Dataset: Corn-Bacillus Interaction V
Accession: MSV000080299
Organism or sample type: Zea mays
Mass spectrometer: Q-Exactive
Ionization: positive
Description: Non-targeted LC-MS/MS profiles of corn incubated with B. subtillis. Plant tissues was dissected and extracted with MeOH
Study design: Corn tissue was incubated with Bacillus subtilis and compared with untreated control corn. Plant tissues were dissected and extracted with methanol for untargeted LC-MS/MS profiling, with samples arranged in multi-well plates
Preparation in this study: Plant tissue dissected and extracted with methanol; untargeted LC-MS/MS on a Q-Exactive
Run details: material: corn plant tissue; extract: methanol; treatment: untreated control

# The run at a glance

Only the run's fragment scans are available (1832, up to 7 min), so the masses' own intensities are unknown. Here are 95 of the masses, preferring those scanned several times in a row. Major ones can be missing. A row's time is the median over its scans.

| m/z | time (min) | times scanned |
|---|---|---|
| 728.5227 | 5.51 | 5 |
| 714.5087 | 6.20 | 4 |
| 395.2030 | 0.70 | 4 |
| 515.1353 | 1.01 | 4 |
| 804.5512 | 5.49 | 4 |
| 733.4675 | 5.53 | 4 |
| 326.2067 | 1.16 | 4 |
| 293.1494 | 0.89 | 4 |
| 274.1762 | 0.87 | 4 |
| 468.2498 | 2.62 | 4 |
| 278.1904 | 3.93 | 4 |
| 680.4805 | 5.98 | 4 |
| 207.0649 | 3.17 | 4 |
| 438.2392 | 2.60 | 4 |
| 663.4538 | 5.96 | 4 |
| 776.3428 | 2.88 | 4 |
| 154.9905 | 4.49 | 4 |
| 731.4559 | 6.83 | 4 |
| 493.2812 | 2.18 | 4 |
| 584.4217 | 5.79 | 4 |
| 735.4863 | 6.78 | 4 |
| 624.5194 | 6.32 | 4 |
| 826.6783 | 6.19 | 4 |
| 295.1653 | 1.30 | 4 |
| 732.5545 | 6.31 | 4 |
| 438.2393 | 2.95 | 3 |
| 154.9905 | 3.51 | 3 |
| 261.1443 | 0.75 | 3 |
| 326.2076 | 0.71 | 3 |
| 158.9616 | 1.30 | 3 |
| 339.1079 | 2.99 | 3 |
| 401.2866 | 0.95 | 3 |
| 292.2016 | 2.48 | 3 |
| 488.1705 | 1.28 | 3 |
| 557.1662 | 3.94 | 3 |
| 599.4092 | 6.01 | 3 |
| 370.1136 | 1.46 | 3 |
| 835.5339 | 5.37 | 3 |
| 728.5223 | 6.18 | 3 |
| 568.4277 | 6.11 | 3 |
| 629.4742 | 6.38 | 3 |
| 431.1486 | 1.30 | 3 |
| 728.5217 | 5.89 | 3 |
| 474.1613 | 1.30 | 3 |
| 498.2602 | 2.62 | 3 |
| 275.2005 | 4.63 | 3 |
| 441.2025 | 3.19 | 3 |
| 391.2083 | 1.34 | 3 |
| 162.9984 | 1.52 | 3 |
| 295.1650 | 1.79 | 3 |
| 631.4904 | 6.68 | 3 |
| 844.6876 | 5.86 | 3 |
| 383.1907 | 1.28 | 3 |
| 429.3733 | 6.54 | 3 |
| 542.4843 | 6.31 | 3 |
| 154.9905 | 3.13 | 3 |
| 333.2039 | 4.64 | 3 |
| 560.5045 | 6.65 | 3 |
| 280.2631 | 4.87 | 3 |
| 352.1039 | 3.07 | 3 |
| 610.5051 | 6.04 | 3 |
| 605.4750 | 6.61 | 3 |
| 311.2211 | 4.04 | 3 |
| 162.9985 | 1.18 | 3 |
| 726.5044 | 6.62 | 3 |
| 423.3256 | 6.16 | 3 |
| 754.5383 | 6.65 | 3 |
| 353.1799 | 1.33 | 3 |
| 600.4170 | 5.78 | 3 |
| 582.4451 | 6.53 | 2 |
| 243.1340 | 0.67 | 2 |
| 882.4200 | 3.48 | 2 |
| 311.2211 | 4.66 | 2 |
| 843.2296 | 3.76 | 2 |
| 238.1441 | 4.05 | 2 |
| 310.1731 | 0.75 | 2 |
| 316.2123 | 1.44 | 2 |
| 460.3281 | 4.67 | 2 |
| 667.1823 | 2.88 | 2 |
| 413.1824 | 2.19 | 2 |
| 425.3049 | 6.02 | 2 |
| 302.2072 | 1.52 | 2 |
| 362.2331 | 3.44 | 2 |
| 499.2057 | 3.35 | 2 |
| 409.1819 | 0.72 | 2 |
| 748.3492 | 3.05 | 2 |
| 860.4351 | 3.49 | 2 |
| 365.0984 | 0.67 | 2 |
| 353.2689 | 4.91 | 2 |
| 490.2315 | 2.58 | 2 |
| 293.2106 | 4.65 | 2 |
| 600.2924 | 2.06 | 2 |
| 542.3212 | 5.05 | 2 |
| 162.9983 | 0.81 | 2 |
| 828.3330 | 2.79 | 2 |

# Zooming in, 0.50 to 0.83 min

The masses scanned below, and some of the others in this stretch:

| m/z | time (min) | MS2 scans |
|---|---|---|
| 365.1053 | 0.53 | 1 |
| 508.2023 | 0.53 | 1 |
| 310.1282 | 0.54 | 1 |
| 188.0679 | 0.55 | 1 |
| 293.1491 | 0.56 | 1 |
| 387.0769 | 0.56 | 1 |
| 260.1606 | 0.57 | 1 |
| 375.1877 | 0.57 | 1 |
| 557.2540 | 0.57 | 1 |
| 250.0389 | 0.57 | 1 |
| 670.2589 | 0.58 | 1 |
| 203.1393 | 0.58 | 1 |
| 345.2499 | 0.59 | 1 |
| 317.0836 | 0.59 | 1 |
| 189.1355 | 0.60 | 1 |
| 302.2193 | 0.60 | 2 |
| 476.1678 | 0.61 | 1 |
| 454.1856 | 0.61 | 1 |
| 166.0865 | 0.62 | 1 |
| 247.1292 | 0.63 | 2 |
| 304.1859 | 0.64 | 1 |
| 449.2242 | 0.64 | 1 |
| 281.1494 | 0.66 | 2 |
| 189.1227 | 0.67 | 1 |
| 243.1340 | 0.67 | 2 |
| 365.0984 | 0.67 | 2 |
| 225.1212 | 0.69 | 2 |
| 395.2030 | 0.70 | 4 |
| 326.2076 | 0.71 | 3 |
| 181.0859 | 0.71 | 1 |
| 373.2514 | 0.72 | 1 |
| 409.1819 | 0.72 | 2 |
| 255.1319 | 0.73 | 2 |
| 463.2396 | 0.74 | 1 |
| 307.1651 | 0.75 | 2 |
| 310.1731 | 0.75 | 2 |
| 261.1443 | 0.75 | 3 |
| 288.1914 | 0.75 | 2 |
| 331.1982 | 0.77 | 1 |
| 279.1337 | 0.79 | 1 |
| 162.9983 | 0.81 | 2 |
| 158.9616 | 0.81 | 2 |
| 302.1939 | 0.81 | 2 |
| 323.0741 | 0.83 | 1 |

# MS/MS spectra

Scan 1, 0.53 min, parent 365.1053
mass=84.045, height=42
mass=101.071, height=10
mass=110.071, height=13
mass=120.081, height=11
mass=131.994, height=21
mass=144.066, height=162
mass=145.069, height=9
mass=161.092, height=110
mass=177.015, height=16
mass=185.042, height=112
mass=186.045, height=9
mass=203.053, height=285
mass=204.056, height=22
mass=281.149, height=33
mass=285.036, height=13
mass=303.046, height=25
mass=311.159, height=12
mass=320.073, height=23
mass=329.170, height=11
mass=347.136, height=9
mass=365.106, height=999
C12H22NaO11+; most likely C12H22O11 as [M+Na]+. No structure assigned. A better scan would help confirm this.
Peak assignments: m/z 185.042 C6H10NaO5+ (C6H12O6 lost); m/z 203.053 C6H12NaO6+ (C6H10O5 lost); m/z 365.106 precursor

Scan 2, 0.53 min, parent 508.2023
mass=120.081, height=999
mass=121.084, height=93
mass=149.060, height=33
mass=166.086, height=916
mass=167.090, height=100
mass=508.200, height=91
Tentative composition C21H34NO13+. This ion alone may not settle the call.
Peak assignments: m/z 120.081 C8H10N+; m/z 166.086 C9H12NO2+; m/z 508.200 precursor

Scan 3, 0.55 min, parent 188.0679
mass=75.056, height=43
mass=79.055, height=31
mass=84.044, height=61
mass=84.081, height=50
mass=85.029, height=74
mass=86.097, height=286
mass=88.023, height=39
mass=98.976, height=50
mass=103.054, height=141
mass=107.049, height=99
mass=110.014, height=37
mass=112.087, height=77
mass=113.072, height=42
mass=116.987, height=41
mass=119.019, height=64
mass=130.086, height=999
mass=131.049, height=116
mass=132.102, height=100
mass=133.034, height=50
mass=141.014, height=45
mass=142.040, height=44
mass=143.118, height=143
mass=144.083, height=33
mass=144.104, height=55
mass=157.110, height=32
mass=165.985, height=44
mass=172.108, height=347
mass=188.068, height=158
Composition C9H11NNaO2+; not identified further. This ion alone may not settle the call. Some main peaks are unassigned, so the spectrum may be mixed.

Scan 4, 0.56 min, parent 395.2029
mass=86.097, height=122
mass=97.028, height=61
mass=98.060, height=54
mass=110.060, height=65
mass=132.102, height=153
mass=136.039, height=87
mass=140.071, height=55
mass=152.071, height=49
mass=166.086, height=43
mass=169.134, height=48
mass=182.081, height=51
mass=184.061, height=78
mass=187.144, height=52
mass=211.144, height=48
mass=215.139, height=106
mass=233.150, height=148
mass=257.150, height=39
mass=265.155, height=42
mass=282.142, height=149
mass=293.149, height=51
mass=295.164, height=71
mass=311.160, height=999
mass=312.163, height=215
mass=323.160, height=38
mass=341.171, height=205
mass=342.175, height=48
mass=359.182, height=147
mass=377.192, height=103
C16H31N2O9+; most likely C16H30N2O9 as [M+H]+. No structure assigned. Class: Carboxylic acids and derivatives.
Peak assignments: m/z 86.097 C5H12N+; m/z 97.028 C5H5O2+; m/z 98.060 C5H8NO+; m/z 110.060 C6H8NO+; m/z 132.102 C6H14NO2+; m/z 136.039 C7H6NO2+; m/z 140.071 C7H10NO2+; m/z 152.071 C8H10NO2+; m/z 166.086 C9H12NO2+; m/z 169.134 C9H17N2O+; m/z 182.081 C9H12NO3+; m/z 184.061 C8H10NO4+; m/z 187.144 C9H19N2O2+; m/z 211.144 C11H19N2O2+ (C5H12O7 lost); m/z 215.139 C10H19N2O3+ (C6H12O6 lost); m/z 233.150 C10H21N2O4+ (C6H10O5 lost); m/z 265.155 C14H21N2O3+; m/z 293.149 C15H21N2O4+; m/z 295.164 C15H23N2O4+; m/z 311.160 C15H23N2O5+; m/z 341.171 C16H25N2O6+ (3 H2O lost); m/z 359.182 C16H27N2O7+ (2 H2O lost); m/z 377.192 C16H29N2O8+ (H2O lost)

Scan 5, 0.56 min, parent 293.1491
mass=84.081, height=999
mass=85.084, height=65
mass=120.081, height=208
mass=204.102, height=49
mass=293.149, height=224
Tentative composition C15H21N2O4+.
Peak assignments: m/z 84.081 C5H10N+; m/z 120.081 C8H10N+ (C7H11NO4 lost); m/z 204.102 C12H14NO2+ (C3H7NO2 lost); m/z 293.149 precursor

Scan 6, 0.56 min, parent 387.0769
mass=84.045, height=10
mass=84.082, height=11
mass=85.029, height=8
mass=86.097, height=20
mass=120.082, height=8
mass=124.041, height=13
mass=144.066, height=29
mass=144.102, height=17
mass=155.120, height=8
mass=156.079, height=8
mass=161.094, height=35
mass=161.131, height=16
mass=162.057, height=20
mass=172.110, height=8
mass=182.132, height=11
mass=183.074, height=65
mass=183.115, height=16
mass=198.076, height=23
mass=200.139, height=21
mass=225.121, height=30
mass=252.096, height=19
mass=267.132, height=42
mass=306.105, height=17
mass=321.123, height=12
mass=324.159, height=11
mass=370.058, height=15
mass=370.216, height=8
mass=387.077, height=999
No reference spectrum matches. No confident formula. Fragments with one fitting formula: 144.066 C6H10NO3+, 86.097 C5H12N+, 85.029 C4H5O2+, 84.082 C5H10N+, 84.045 C4H6NO+.

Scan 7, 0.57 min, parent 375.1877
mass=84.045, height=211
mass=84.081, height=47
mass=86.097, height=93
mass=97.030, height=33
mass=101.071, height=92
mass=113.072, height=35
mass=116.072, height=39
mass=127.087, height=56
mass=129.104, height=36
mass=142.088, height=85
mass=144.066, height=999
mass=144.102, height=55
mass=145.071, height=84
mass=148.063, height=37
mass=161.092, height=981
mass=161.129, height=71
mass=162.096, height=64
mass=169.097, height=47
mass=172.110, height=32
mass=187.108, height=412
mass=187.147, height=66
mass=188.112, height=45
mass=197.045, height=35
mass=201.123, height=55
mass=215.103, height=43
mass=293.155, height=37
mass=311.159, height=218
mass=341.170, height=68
C15H27N4O7+; most likely C15H26N4O7 as [M+H]+. No structure assigned. A better scan would help confirm this.
Peak assignments: m/z 84.045 C4H6NO+; m/z 84.081 C5H10N+; m/z 86.097 C5H12N+; m/z 101.071 C4H9N2O+; m/z 127.087 C6H11N2O+; m/z 144.066 C6H10NO3+; m/z 144.102 C7H14NO2+; m/z 161.092 C6H13N2O3+; m/z 161.129 C7H17N2O2+; m/z 169.097 C8H13N2O2+; m/z 187.108 C8H15N2O3+ (C7H12N2O4 lost); m/z 201.123 C9H17N2O3+ (C6H10N2O4 lost); m/z 215.103 C9H15N2O4+ (C6H12N2O3 lost)

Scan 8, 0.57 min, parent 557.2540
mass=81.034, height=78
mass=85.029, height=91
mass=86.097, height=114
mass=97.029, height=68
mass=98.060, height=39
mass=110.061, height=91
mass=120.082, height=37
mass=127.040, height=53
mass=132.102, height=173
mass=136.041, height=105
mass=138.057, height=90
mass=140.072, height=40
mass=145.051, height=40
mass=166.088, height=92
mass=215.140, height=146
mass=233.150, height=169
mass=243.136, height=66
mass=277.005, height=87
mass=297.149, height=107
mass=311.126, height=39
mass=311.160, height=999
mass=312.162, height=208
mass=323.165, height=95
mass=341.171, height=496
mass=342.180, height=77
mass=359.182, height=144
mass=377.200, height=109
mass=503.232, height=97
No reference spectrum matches. No confident formula. Mass differences fit C12H20O10 to 233.150. Fragments with one fitting formula: 127.040 C6H7O3+, 97.029 C5H5O2+, 86.097 C5H12N+, 85.029 C4H5O2+, 81.034 C5H5O+.

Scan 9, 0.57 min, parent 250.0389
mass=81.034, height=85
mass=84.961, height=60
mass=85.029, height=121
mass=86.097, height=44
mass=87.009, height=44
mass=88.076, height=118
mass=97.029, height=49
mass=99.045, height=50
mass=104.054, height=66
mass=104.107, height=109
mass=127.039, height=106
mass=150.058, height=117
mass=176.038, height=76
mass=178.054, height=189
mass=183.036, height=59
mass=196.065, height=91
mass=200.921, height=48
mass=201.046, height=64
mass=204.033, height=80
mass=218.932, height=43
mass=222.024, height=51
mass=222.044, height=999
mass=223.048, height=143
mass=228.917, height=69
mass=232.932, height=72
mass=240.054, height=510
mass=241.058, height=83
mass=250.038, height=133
Probably not a sample metabolite as such: calcium adduct ion, CaC10H12NO4+.

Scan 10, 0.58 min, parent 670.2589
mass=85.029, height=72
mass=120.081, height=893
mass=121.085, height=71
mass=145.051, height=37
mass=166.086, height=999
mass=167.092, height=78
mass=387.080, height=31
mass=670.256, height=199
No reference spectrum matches. No confident formula. Fragments with one fitting formula: 120.081 C8H10N+, 85.029 C4H5O2+.

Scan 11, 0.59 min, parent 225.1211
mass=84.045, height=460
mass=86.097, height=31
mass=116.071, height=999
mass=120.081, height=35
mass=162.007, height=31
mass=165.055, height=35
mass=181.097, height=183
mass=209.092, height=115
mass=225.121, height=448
C9H18N2NaO3+; most likely C9H18N2O3 as [M+Na]+. No structure assigned. This ion alone may not settle the call.
Peak assignments: m/z 84.045 C4H6NO+ (C5H12NNaO2 lost); m/z 116.071 C5H10NO2+ (C4H8NNaO lost); m/z 225.121 precursor

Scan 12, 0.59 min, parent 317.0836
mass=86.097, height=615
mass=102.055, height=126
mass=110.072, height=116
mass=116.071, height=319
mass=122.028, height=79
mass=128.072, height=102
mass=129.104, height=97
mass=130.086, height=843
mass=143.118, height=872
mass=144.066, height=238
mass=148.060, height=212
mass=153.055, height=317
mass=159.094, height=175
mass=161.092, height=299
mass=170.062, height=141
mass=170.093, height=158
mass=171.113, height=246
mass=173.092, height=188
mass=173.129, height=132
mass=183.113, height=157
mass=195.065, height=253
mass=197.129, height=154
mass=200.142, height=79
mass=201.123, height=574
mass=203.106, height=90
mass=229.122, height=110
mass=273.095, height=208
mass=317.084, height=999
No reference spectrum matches. No confident formula. Mass differences fit CO2 to 273.095. Fragments with one fitting formula: 116.071 C5H10NO2+, 102.055 C4H8NO2+, 86.097 C5H12N+.

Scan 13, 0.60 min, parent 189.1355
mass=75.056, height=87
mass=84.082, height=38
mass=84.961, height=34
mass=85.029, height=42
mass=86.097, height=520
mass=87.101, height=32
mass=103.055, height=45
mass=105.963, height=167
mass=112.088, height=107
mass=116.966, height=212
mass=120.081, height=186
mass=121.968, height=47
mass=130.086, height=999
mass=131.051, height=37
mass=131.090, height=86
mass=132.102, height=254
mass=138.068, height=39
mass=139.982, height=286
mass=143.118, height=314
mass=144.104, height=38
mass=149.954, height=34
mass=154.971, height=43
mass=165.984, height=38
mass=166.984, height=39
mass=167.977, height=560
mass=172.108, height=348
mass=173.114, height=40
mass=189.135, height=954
C7H17N4O2+; most likely C7H16N4O2 as [M+H]+. No structure assigned.
Peak assignments: m/z 75.056 C2H7N2O+ (C5H10N2O lost); m/z 85.029 C4H5O2+ (C3H12N4 lost); m/z 86.097 C5H12N+ (C2H5N3O2 lost); m/z 130.086 C6H12NO2+ (CH5N3 lost); m/z 132.102 C6H14NO2+ (CH3N3 lost); m/z 172.108 C7H14N3O2+ (NH3 lost); m/z 189.135 precursor

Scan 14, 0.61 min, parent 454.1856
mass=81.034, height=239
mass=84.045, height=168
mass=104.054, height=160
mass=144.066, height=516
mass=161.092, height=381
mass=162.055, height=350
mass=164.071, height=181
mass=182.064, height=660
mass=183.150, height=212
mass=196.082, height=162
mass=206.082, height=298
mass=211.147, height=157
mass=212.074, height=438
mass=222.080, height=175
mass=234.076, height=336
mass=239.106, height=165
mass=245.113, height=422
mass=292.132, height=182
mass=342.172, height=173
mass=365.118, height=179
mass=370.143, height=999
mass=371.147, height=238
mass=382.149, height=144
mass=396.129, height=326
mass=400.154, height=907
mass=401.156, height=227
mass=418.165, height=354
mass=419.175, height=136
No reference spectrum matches. No confident formula. Mass differences fit 2 H2O to 418.165, 3 H2O to 400.154, C6H10O5 to 292.132. Fragments with one fitting formula: 144.066 C6H10NO3+, 84.045 C4H6NO+.

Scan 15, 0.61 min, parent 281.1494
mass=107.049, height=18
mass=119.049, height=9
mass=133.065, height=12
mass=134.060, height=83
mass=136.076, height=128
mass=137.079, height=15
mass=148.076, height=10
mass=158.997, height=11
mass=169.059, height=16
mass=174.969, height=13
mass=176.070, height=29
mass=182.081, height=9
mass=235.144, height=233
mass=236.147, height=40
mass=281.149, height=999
Tentative composition C14H21N2O4+. Class: Carboxylic acids and derivatives.
Peak assignments: m/z 107.049 C7H7O+ (C7H14N2O3 lost); m/z 119.049 C8H7O+ (C6H14N2O3 lost); m/z 133.065 C9H9O+ (C5H12N2O3 lost); m/z 134.060 C8H8NO+ (C6H13NO3 lost); m/z 136.076 C8H10NO+ (C6H11NO3 lost); m/z 148.076 C9H10NO+ (C5H11NO3 lost); m/z 176.070 C10H10NO2+ (C4H11NO2 lost); m/z 235.144 C13H19N2O2+ (CH2O2 lost); m/z 281.149 precursor
Ranked candidates for C14H20N2O4 [M+H]+: CCC(C)C(N=Cc1c(CO)cnc(C)c1O)C(=O)O (0.17); Val-Tyr, CC(C)C(N)C(=O)NC(Cc1ccc(O)cc1)C(=O)O (0.03); not listed (0.80)

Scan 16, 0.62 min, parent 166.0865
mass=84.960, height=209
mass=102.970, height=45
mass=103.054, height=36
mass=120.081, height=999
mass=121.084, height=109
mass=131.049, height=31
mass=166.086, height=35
[M+H]+ of Phenylalanine (C9H11NO2); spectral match. NC(Cc1ccccc1)C(=O)O. Class: Carboxylic acids and derivatives.
Peak assignments: m/z 103.054 C8H7+ (CH5NO2 lost); m/z 120.081 C8H10N+ (CH2O2 lost); m/z 131.049 C9H7O+ (H2O + NH3 lost); m/z 166.086 precursor

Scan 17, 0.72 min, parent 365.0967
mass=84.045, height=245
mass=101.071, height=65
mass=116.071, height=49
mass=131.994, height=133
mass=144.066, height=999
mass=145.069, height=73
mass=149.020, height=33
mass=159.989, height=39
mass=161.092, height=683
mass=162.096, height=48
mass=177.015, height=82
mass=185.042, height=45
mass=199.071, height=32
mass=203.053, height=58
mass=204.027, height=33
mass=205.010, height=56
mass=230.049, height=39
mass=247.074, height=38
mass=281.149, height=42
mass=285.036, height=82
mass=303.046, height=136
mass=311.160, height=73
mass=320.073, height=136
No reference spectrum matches. No confident formula. Fragments with one fitting formula: 161.092 C6H13N2O3+, 144.066 C6H10NO3+, 101.071 C4H9N2O+, 84.045 C4H6NO+.

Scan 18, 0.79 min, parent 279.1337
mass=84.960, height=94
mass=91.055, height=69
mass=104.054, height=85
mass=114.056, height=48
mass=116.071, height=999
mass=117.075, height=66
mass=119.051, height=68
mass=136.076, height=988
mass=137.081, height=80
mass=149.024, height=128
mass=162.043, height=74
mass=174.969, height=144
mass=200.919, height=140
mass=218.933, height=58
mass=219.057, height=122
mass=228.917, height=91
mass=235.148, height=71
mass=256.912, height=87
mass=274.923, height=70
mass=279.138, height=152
Likely tyrosyl-proline, NC(Cc1ccc(O)cc1)C(=O)N1CCCC1C(=O)O or a close isomer (C14H18N2O4, [M+H]+). Class: Carboxylic acids and derivatives.
Peak assignments: m/z 91.055 C7H7+ (C7H12N2O4 lost); m/z 116.071 C5H10NO2+ (C9H9NO2 lost); m/z 136.076 C8H10NO+ (C6H9NO3 lost); m/z 149.024 C8H5O3+ (C6H14N2O lost)

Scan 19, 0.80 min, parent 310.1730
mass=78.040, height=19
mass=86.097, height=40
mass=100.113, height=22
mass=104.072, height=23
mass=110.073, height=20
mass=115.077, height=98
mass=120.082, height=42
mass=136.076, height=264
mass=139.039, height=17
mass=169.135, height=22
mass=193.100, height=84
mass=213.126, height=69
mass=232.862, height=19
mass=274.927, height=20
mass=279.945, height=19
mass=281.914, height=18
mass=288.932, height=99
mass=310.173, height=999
Composition C13H25N3NaO4+; not identified further. This ion alone may not settle the call.

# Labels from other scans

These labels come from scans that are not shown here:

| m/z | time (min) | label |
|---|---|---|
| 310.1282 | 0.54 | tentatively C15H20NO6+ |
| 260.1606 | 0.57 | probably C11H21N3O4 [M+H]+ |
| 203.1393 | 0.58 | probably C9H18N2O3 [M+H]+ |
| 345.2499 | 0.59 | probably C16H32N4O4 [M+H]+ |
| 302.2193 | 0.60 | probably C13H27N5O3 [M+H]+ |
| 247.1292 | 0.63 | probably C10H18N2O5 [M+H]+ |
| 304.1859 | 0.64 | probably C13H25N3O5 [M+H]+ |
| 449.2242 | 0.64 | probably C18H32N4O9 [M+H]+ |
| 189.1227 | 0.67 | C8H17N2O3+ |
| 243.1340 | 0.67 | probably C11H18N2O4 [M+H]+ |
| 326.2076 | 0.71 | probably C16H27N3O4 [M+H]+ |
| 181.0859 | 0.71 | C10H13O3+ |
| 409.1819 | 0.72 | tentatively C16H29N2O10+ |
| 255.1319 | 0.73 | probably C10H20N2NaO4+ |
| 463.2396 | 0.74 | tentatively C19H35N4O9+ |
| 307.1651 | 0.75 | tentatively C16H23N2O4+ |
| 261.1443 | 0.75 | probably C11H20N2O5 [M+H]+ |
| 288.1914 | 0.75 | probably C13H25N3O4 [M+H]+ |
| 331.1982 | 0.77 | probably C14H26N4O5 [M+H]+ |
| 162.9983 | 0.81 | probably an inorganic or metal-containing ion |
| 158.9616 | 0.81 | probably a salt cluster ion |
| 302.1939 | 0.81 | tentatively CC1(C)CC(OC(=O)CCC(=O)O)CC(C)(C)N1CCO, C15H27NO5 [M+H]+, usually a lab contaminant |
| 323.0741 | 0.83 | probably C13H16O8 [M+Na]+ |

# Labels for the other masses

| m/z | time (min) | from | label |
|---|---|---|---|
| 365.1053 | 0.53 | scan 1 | probably C12H22O11 [M+Na]+ |
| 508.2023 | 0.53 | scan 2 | tentatively C21H34NO13+ |
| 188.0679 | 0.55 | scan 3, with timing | probably [M+Na]+ of the molecule that gives 166.0865 (putatively Phenylalanine) |
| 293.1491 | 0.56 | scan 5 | tentatively C15H21N2O4+ |
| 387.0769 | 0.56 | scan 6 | not assigned |
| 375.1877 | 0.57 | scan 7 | probably C15H26N4O7 [M+H]+ |
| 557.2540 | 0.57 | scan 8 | not assigned |
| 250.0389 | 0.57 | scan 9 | probably a calcium adduct ion |
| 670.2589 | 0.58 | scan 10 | not assigned |
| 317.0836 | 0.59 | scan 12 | not assigned |
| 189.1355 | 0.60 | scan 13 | probably C7H16N4O2 [M+H]+ |
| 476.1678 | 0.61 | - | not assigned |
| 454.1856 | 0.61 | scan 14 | not assigned |
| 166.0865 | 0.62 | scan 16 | putatively Phenylalanine, C9H11NO2 [M+H]+ |
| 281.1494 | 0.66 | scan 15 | tentatively C14H21N2O4+ |
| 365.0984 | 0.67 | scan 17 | not assigned |
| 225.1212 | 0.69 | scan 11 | probably C9H18N2O3 [M+Na]+ |
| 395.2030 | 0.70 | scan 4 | probably C16H30N2O9 [M+H]+ |
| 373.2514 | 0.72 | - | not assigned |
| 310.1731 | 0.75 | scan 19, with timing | probably [M+Na]+ of the molecule that gives 288.1914 (C13H25N3O4) |
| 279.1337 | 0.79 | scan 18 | likely tyrosyl-proline or an isomer, C14H18N2O4 [M+H]+ |

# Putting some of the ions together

- At 0.62 min, 2 masses probably come from one molecule, putatively Phenylalanine (C9H11NO2): 166.0865 [M+H]+ and 188.0679 [M+Na]+.
- At 0.75 min, 2 masses probably come from one molecule, C13H25N3O4: 288.1914 [M+H]+ and 310.1731 [M+Na]+.